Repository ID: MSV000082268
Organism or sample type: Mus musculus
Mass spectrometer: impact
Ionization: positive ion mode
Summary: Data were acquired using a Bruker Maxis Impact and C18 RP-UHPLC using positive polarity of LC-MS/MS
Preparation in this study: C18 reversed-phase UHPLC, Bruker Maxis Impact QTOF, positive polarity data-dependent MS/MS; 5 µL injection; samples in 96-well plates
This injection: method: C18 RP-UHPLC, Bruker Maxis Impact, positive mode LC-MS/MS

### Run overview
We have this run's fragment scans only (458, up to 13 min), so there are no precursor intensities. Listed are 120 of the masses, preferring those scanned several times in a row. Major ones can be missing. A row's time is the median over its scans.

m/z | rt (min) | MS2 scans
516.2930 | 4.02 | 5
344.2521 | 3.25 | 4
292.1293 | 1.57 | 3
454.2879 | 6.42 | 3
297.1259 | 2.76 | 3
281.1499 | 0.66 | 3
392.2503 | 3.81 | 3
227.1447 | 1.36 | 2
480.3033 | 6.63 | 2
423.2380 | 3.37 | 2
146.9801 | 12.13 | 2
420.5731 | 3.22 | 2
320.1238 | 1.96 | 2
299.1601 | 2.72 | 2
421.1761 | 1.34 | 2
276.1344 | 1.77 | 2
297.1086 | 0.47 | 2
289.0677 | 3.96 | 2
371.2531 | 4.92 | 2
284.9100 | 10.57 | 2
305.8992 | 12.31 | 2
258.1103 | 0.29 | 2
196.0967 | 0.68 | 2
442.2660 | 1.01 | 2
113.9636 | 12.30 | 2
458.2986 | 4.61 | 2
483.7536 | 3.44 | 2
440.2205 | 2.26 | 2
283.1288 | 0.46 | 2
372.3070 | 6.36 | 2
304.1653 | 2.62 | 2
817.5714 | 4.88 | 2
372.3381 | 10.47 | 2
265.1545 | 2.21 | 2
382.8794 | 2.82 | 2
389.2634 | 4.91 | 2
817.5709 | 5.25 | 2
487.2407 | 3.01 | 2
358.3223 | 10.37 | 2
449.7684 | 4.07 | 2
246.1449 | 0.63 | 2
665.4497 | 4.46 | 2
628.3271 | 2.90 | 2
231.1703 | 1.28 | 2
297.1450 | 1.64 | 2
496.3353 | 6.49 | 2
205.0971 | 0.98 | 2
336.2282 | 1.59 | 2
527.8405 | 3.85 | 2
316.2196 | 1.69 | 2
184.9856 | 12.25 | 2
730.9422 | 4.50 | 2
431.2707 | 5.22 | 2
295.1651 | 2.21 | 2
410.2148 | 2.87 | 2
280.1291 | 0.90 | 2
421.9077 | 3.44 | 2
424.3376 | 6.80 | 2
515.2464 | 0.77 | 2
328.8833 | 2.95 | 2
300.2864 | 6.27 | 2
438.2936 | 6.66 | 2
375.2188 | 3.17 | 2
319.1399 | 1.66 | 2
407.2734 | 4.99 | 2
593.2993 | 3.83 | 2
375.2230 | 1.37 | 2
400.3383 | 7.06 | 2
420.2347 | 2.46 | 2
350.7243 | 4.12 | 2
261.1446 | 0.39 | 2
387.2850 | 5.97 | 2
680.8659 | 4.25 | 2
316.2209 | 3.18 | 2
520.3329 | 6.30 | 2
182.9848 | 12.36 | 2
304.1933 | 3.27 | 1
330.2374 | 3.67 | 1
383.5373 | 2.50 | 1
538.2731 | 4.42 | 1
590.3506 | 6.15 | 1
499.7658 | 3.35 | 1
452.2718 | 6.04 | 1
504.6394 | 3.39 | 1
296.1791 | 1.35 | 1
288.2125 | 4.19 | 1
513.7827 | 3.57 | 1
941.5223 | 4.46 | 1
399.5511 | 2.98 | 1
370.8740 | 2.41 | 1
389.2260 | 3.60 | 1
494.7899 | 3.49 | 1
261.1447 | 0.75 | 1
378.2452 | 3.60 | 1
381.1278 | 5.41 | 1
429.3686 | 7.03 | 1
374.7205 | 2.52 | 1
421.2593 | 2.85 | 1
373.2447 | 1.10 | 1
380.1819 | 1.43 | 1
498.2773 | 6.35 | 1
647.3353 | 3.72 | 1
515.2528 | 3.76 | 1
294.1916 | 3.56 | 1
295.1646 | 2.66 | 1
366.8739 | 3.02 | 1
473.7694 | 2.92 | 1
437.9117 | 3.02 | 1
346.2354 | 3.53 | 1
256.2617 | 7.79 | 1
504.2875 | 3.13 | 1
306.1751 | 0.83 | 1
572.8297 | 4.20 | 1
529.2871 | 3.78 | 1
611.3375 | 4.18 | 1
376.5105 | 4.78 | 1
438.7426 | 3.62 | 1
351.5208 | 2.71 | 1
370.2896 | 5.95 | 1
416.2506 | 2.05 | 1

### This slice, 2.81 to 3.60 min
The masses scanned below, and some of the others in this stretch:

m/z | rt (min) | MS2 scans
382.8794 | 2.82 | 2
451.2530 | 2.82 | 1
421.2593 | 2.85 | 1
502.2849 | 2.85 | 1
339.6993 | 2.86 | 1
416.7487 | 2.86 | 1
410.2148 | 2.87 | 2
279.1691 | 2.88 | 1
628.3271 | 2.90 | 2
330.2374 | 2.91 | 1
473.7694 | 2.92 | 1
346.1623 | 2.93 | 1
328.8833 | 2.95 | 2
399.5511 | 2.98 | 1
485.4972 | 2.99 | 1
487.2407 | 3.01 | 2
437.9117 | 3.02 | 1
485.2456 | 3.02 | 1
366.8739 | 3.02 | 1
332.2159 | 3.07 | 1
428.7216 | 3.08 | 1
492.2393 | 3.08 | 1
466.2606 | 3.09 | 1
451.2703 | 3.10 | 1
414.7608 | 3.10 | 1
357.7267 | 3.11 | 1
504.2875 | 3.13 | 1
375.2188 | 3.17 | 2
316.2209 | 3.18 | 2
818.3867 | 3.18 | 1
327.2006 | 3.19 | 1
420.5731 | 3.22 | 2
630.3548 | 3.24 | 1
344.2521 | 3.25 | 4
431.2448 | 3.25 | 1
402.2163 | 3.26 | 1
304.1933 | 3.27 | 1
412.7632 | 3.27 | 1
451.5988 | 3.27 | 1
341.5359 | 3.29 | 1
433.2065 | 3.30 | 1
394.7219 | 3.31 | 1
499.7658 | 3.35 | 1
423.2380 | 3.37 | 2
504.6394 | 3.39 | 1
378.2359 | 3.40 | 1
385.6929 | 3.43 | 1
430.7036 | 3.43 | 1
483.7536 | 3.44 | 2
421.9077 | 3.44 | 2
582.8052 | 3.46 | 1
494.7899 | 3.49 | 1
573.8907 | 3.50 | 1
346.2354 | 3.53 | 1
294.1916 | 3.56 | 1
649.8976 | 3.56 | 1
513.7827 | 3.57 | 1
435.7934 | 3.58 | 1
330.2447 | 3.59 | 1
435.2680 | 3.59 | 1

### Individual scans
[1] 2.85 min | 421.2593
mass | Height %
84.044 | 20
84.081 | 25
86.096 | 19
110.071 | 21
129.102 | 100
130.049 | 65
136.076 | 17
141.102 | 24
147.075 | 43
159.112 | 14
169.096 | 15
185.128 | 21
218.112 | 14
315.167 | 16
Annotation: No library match. No formula scored well. By mass alone: 147.075 C5H11N2O3+, 86.096 C5H12N+, 84.081 C5H10N+, 84.044 C4H6NO+.

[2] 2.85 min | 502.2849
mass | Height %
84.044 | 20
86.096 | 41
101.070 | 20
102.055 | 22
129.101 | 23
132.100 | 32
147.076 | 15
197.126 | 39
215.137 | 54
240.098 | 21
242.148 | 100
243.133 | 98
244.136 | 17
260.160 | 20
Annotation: Ion formula C22H40N5O8+; adduct and structure open. Estimated probability 0.96.
Annotated peaks:
  260.160 = C11H22N3O4+
  243.133 = C11H19N2O4+
  242.148 = C11H20N3O3+
  240.098 = C10H14N3O4+
  197.126 = C8H15N5O+•
  147.076 = C5H11N2O3+
  102.055 = C4H8NO2+
  101.070 = C4H9N2O+
  86.096 = C5H12N+
  84.044 = C4H6NO+

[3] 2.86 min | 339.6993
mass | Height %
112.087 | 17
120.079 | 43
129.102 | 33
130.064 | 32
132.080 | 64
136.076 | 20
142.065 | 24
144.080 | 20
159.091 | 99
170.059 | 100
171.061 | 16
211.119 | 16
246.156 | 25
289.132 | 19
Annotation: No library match. No formula scored well. By mass alone: 136.076 C8H10NO+, 132.080 C9H10N+, 130.064 C9H8N+.

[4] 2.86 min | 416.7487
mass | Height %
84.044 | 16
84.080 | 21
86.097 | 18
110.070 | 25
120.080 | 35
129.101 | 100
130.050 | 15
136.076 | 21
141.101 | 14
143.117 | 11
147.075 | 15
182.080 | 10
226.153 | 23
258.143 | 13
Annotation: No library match. No formula scored well. By mass alone: 136.076 C8H10NO+, 130.050 C5H8NO3+, 86.097 C5H12N+, 84.080 C5H10N+, 84.044 C4H6NO+.

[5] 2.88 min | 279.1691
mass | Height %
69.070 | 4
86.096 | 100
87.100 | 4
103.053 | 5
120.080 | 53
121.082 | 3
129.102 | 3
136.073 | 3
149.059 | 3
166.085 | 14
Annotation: C15H22N2O3, seen as [M+H]+. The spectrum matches H-Leu-Phe-OH, C(C(C)C)C(N)C(=O)NC(Cc1ccccc1)C(=O)O (MSI level 2). Regioisomers cannot be ruled out by MS2.
Annotated peaks:
  86.096 = C5H12N+ (C10H11NO3 lost)
  69.070 = C5H9+

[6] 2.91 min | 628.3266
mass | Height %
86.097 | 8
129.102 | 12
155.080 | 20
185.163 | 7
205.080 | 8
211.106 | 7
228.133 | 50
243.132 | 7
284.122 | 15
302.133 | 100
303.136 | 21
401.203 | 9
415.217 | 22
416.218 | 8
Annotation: Likely formula C27H45N7O10 ([M+H]+, ion C27H46N7O10+). Estimated probability 0.95.
Annotated peaks:
  401.203 = C17H29N4O7+
  228.133 = C10H18N3O3+
  86.097 = C5H12N+

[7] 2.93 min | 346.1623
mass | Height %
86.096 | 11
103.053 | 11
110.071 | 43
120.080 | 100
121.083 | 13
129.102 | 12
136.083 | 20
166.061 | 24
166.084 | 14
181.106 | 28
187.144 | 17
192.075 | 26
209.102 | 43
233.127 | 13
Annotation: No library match. No formula scored well. By mass alone: 110.071 C5H8N3+, 103.053 C8H7+, 86.096 C5H12N+.

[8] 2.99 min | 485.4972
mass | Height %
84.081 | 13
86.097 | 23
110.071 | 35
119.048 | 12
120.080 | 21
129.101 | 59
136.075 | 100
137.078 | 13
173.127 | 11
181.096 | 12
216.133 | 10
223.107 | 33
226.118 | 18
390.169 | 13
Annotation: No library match. No formula scored well. By mass alone: 110.071 C5H8N3+, 86.097 C5H12N+, 84.081 C5H10N+.

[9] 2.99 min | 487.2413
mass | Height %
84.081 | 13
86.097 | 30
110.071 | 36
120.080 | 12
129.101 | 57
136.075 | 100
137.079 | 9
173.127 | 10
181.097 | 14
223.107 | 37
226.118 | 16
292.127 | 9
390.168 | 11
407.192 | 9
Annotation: Ion formula probably C21H35N4O9+. This spectrum alone may not be enough to confirm it. Estimated probability 0.58.
Annotated peaks:
  407.192 = C19H27N4O6+
  390.168 = C19H24N3O6+
  292.127 = C14H18N3O4+ (C7H17NO5 lost)
  226.118 = C10H16N3O3+
  223.107 = C11H15N2O3+
  181.097 = C9H13N2O2+
  173.127 = C8H17N2O2+
  136.075 = C8H10NO+
  110.071 = C5H8N3+
  86.097 = C5H12N+
  84.081 = C5H10N+

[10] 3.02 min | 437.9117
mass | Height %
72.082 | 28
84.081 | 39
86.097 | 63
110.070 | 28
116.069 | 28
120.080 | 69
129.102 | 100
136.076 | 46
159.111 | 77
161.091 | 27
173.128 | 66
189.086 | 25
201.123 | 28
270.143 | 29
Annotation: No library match. No formula scored well. By mass alone: 161.091 C6H13N2O3+, 136.076 C8H10NO+, 86.097 C5H12N+, 84.081 C5H10N+.

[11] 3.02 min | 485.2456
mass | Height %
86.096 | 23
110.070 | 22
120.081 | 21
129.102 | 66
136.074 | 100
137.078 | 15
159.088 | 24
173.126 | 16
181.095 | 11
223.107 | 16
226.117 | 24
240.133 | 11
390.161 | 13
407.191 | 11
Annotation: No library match. No formula scored well. By mass alone: 86.096 C5H12N+.

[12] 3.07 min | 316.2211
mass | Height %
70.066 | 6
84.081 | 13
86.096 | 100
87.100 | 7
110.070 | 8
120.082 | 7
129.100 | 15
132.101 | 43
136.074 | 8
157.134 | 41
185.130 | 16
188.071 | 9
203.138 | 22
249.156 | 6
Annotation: Likely formula C15H29N3O4 ([M+H]+, ion C15H30N3O4+). Estimated probability 0.94.
Annotated peaks:
  203.138 = C9H19N2O3+ (C6H11NO lost)
  157.134 = C8H17N2O+ (C7H13NO3 lost)
  132.101 = C6H14NO2+ (C9H16N2O2 lost)
  86.096 = C5H12N+
  84.081 = C5H10N+
  70.066 = C4H8N+
Candidates for C15H29N3O4 [M+H]+, with the chance of each:
  Leu-Ala-Leu, CC(C)CC(N)C(=O)NC(C)C(=O)NC(CC(C)C)C(=O)O 0.13
  not listed 0.87

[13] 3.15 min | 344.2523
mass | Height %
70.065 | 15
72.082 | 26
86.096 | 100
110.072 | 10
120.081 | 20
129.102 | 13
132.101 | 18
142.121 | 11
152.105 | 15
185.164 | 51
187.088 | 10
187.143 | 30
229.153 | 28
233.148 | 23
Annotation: Likely formula C17H33N3O4 ([M+H]+, ion C17H34N3O4+). Estimated probability 0.95.
Annotated peaks:
  233.148 = C10H21N2O4+ (C7H13N lost)
  229.153 = C11H21N2O3+ (C6H13NO lost)
  187.143 = C9H19N2O2+ (C8H15NO2 lost)
  185.164 = C10H21N2O+ (C7H13NO3 lost)
  132.101 = C6H14NO2+
  86.096 = C5H12N+
  72.082 = C4H10N+
  70.065 = C4H8N+

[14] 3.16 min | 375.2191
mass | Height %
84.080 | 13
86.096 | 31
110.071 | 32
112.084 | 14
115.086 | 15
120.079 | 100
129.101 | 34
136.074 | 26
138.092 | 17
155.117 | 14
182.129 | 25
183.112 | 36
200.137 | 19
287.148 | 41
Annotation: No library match. No formula scored well. By mass alone: 138.092 C8H12NO+, 115.086 C5H11N2O+, 86.096 C5H12N+, 84.080 C5H10N+.

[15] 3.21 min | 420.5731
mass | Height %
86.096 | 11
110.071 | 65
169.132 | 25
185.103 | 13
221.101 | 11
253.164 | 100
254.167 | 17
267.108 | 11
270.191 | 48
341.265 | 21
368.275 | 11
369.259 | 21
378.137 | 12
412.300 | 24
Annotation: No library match. No formula scored well. By mass alone: 110.071 C5H8N3+, 86.096 C5H12N+.

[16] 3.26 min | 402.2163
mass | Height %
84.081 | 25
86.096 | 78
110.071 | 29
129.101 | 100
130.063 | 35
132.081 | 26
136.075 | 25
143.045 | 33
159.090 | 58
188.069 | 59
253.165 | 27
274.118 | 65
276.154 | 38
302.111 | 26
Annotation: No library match. No formula scored well. By mass alone: 132.081 C9H10N+, 110.071 C5H8N3+, 86.096 C5H12N+, 84.081 C5H10N+.

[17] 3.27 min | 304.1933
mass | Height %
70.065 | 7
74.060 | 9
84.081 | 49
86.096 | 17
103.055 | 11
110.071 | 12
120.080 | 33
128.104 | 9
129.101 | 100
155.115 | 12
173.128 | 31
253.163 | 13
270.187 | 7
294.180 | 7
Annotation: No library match. No formula scored well. By mass alone: 103.055 C8H7+, 86.096 C5H12N+, 84.081 C5H10N+, 74.060 C3H8NO+, 70.065 C4H8N+.

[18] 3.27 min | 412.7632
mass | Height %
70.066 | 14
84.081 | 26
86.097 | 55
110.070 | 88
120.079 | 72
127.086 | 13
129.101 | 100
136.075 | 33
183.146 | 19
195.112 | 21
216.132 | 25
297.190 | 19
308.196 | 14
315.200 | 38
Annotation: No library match. No formula scored well. By mass alone: 86.097 C5H12N+, 84.081 C5H10N+.

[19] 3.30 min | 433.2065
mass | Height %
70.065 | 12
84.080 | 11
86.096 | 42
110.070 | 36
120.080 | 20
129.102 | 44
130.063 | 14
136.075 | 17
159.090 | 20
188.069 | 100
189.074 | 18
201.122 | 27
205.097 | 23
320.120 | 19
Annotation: [M+H]+ of C21H28N4O6; a weak lead is CCC(C)C(N)C(=O)NC(CC(=O)O)C(=O)NC(Cc1c[nH]c2ccccc12)C(=O)O or something close to it. Estimated probability 0.51.
Annotated peaks:
  205.097 = C11H13N2O2+
  201.122 = C9H17N2O3+
  136.075 = C8H10NO+
  110.070 = C5H8N3+
  86.096 = C5H12N+
  84.080 = C5H10N+
  70.065 = C4H8N+

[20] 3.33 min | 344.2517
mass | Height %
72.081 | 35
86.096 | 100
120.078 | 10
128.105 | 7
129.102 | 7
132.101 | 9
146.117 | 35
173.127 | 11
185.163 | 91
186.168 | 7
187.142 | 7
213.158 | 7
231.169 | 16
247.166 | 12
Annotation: Likely formula C17H33N3O4 ([M+H]+, ion C17H34N3O4+). Estimated probability 0.94. Class: Polypeptides.
Annotated peaks:
  247.166 = C11H23N2O4+ (C6H11N lost)
  231.169 = C11H23N2O3+ (C6H11NO lost)
  213.158 = C11H21N2O2+ (C6H13NO2 lost)
  187.142 = C9H19N2O2+ (C8H15NO2 lost)
  173.127 = C8H17N2O2+ (C9H17NO2 lost)
  146.117 = C7H16NO2+ (C10H18N2O2 lost)
  132.101 = C6H14NO2+
  86.096 = C5H12N+
  72.081 = C4H10N+
Candidates for C17H33N3O4 [M+H]+, with the chance of each:
  Val-Ile-Ile, CCC(C)C(NC(=O)C(NC(=O)C(N)C(C)C)C(C)CC)C(=O)O 0.06
  Val-Ile-Leu, CCC(C)C(NC(=O)C(N)C(C)C)C(=O)NC(CC(C)C)C(=O)O 0.04
  Val-Leu-Ile, CCC(C)C(NC(=O)C(CC(C)C)NC(=O)C(N)C(C)C)C(=O)O 0.03
  not listed 0.87

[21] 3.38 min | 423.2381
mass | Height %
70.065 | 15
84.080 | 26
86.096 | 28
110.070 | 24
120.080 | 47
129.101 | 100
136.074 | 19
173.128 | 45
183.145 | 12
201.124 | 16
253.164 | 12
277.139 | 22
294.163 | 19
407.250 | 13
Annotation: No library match. No formula scored well. By mass alone: 86.096 C5H12N+, 84.080 C5H10N+, 70.065 C4H8N+.

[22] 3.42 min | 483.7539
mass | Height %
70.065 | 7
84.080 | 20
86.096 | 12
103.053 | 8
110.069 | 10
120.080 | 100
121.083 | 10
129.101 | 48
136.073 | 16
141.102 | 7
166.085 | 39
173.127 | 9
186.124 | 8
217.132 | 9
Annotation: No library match. No formula scored well. By mass alone: 86.096 C5H12N+, 84.080 C5H10N+, 70.065 C4H8N+.

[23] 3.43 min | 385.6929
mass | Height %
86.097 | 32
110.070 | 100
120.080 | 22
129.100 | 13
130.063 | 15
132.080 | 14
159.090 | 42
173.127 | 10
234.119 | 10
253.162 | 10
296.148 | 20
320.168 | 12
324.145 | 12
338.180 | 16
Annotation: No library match. No formula scored well. By mass alone: 110.070 C5H8N3+, 86.097 C5H12N+.

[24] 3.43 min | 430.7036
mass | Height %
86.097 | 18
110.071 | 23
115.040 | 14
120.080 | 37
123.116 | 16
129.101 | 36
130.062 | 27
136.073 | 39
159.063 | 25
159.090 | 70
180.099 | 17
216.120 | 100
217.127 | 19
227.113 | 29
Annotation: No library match. No formula scored well. By mass alone: 86.097 C5H12N+.

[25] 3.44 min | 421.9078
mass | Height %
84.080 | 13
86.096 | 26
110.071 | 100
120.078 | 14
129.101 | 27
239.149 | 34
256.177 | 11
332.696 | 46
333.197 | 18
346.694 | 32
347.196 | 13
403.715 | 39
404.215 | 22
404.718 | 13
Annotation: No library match. No formula scored well. By mass alone: 86.096 C5H12N+, 84.080 C5H10N+.

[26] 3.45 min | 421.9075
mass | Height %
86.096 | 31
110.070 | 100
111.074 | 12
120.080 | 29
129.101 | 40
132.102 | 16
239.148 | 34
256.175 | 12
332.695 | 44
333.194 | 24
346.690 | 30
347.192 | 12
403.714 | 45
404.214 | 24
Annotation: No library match. No formula scored well. By mass alone: 86.096 C5H12N+.

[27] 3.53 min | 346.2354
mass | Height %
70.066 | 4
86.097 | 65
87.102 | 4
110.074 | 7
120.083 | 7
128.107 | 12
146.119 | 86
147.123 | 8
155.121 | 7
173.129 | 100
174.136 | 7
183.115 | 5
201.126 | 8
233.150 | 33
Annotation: Likely formula C16H31N3O5 ([M+H]+, ion C16H32N3O5+). Estimated probability 0.96.
Annotated peaks:
  233.150 = C10H21N2O4+ (C6H11NO lost)
  201.126 = C14H17O+
  183.115 = C14H15+
  173.129 = C8H17N2O2+ (C8H15NO3 lost)
  128.107 = C7H14NO+
  86.097 = C5H12N+

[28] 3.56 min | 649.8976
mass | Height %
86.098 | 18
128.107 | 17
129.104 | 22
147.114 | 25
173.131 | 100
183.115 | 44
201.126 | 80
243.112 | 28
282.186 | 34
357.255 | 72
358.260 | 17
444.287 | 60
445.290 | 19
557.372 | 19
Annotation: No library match. No formula scored well. By mass alone: 128.107 C7H14NO+.

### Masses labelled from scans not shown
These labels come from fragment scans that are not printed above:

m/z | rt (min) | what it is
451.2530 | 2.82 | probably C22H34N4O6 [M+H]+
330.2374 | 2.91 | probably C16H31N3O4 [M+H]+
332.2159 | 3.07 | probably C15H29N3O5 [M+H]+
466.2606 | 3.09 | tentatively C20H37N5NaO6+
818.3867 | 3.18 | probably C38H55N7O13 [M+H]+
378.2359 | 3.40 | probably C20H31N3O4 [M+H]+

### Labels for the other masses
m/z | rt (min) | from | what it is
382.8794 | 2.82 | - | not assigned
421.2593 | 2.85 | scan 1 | not assigned
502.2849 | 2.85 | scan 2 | C22H40N5O8+
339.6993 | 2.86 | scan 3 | not assigned
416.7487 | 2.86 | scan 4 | not assigned
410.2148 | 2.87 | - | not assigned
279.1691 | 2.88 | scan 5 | putatively H-Leu-Phe-OH or an isomer, C15H22N2O3 [M+H]+
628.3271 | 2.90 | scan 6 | probably C27H45N7O10 [M+H]+
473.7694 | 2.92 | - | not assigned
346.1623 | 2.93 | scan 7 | not assigned
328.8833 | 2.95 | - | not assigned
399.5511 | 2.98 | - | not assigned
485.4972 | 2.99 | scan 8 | not assigned
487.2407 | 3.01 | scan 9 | tentatively C21H35N4O9+
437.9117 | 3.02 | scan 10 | not assigned
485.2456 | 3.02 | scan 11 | not assigned
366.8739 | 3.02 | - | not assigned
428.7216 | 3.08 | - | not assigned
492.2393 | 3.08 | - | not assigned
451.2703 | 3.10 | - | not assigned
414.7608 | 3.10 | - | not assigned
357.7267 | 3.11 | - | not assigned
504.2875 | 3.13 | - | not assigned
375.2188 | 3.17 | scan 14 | not assigned
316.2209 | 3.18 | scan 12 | probably C15H29N3O4 [M+H]+
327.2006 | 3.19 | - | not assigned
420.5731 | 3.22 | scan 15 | not assigned
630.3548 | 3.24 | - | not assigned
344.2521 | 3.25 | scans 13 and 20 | probably C17H33N3O4 [M+H]+
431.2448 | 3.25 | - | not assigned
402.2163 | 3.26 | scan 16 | not assigned
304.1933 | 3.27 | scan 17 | not assigned
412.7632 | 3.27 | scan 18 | not assigned
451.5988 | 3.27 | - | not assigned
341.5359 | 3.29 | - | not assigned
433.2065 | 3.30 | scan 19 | tentatively CCC(C)C(N)C(=O)NC(CC(=O)O)C(=O)NC(Cc1c[nH]c2ccccc12)C(=O)O or an isomer, C21H28N4O6 [M+H]+
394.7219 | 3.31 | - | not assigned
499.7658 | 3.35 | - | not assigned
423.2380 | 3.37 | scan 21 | not assigned
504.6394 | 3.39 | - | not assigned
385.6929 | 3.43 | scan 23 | not assigned
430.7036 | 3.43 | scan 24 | not assigned
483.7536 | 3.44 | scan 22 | not assigned
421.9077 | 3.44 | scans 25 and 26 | not assigned
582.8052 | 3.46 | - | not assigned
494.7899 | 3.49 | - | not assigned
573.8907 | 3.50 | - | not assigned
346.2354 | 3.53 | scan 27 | probably C16H31N3O5 [M+H]+
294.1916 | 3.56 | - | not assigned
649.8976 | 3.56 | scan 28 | not assigned
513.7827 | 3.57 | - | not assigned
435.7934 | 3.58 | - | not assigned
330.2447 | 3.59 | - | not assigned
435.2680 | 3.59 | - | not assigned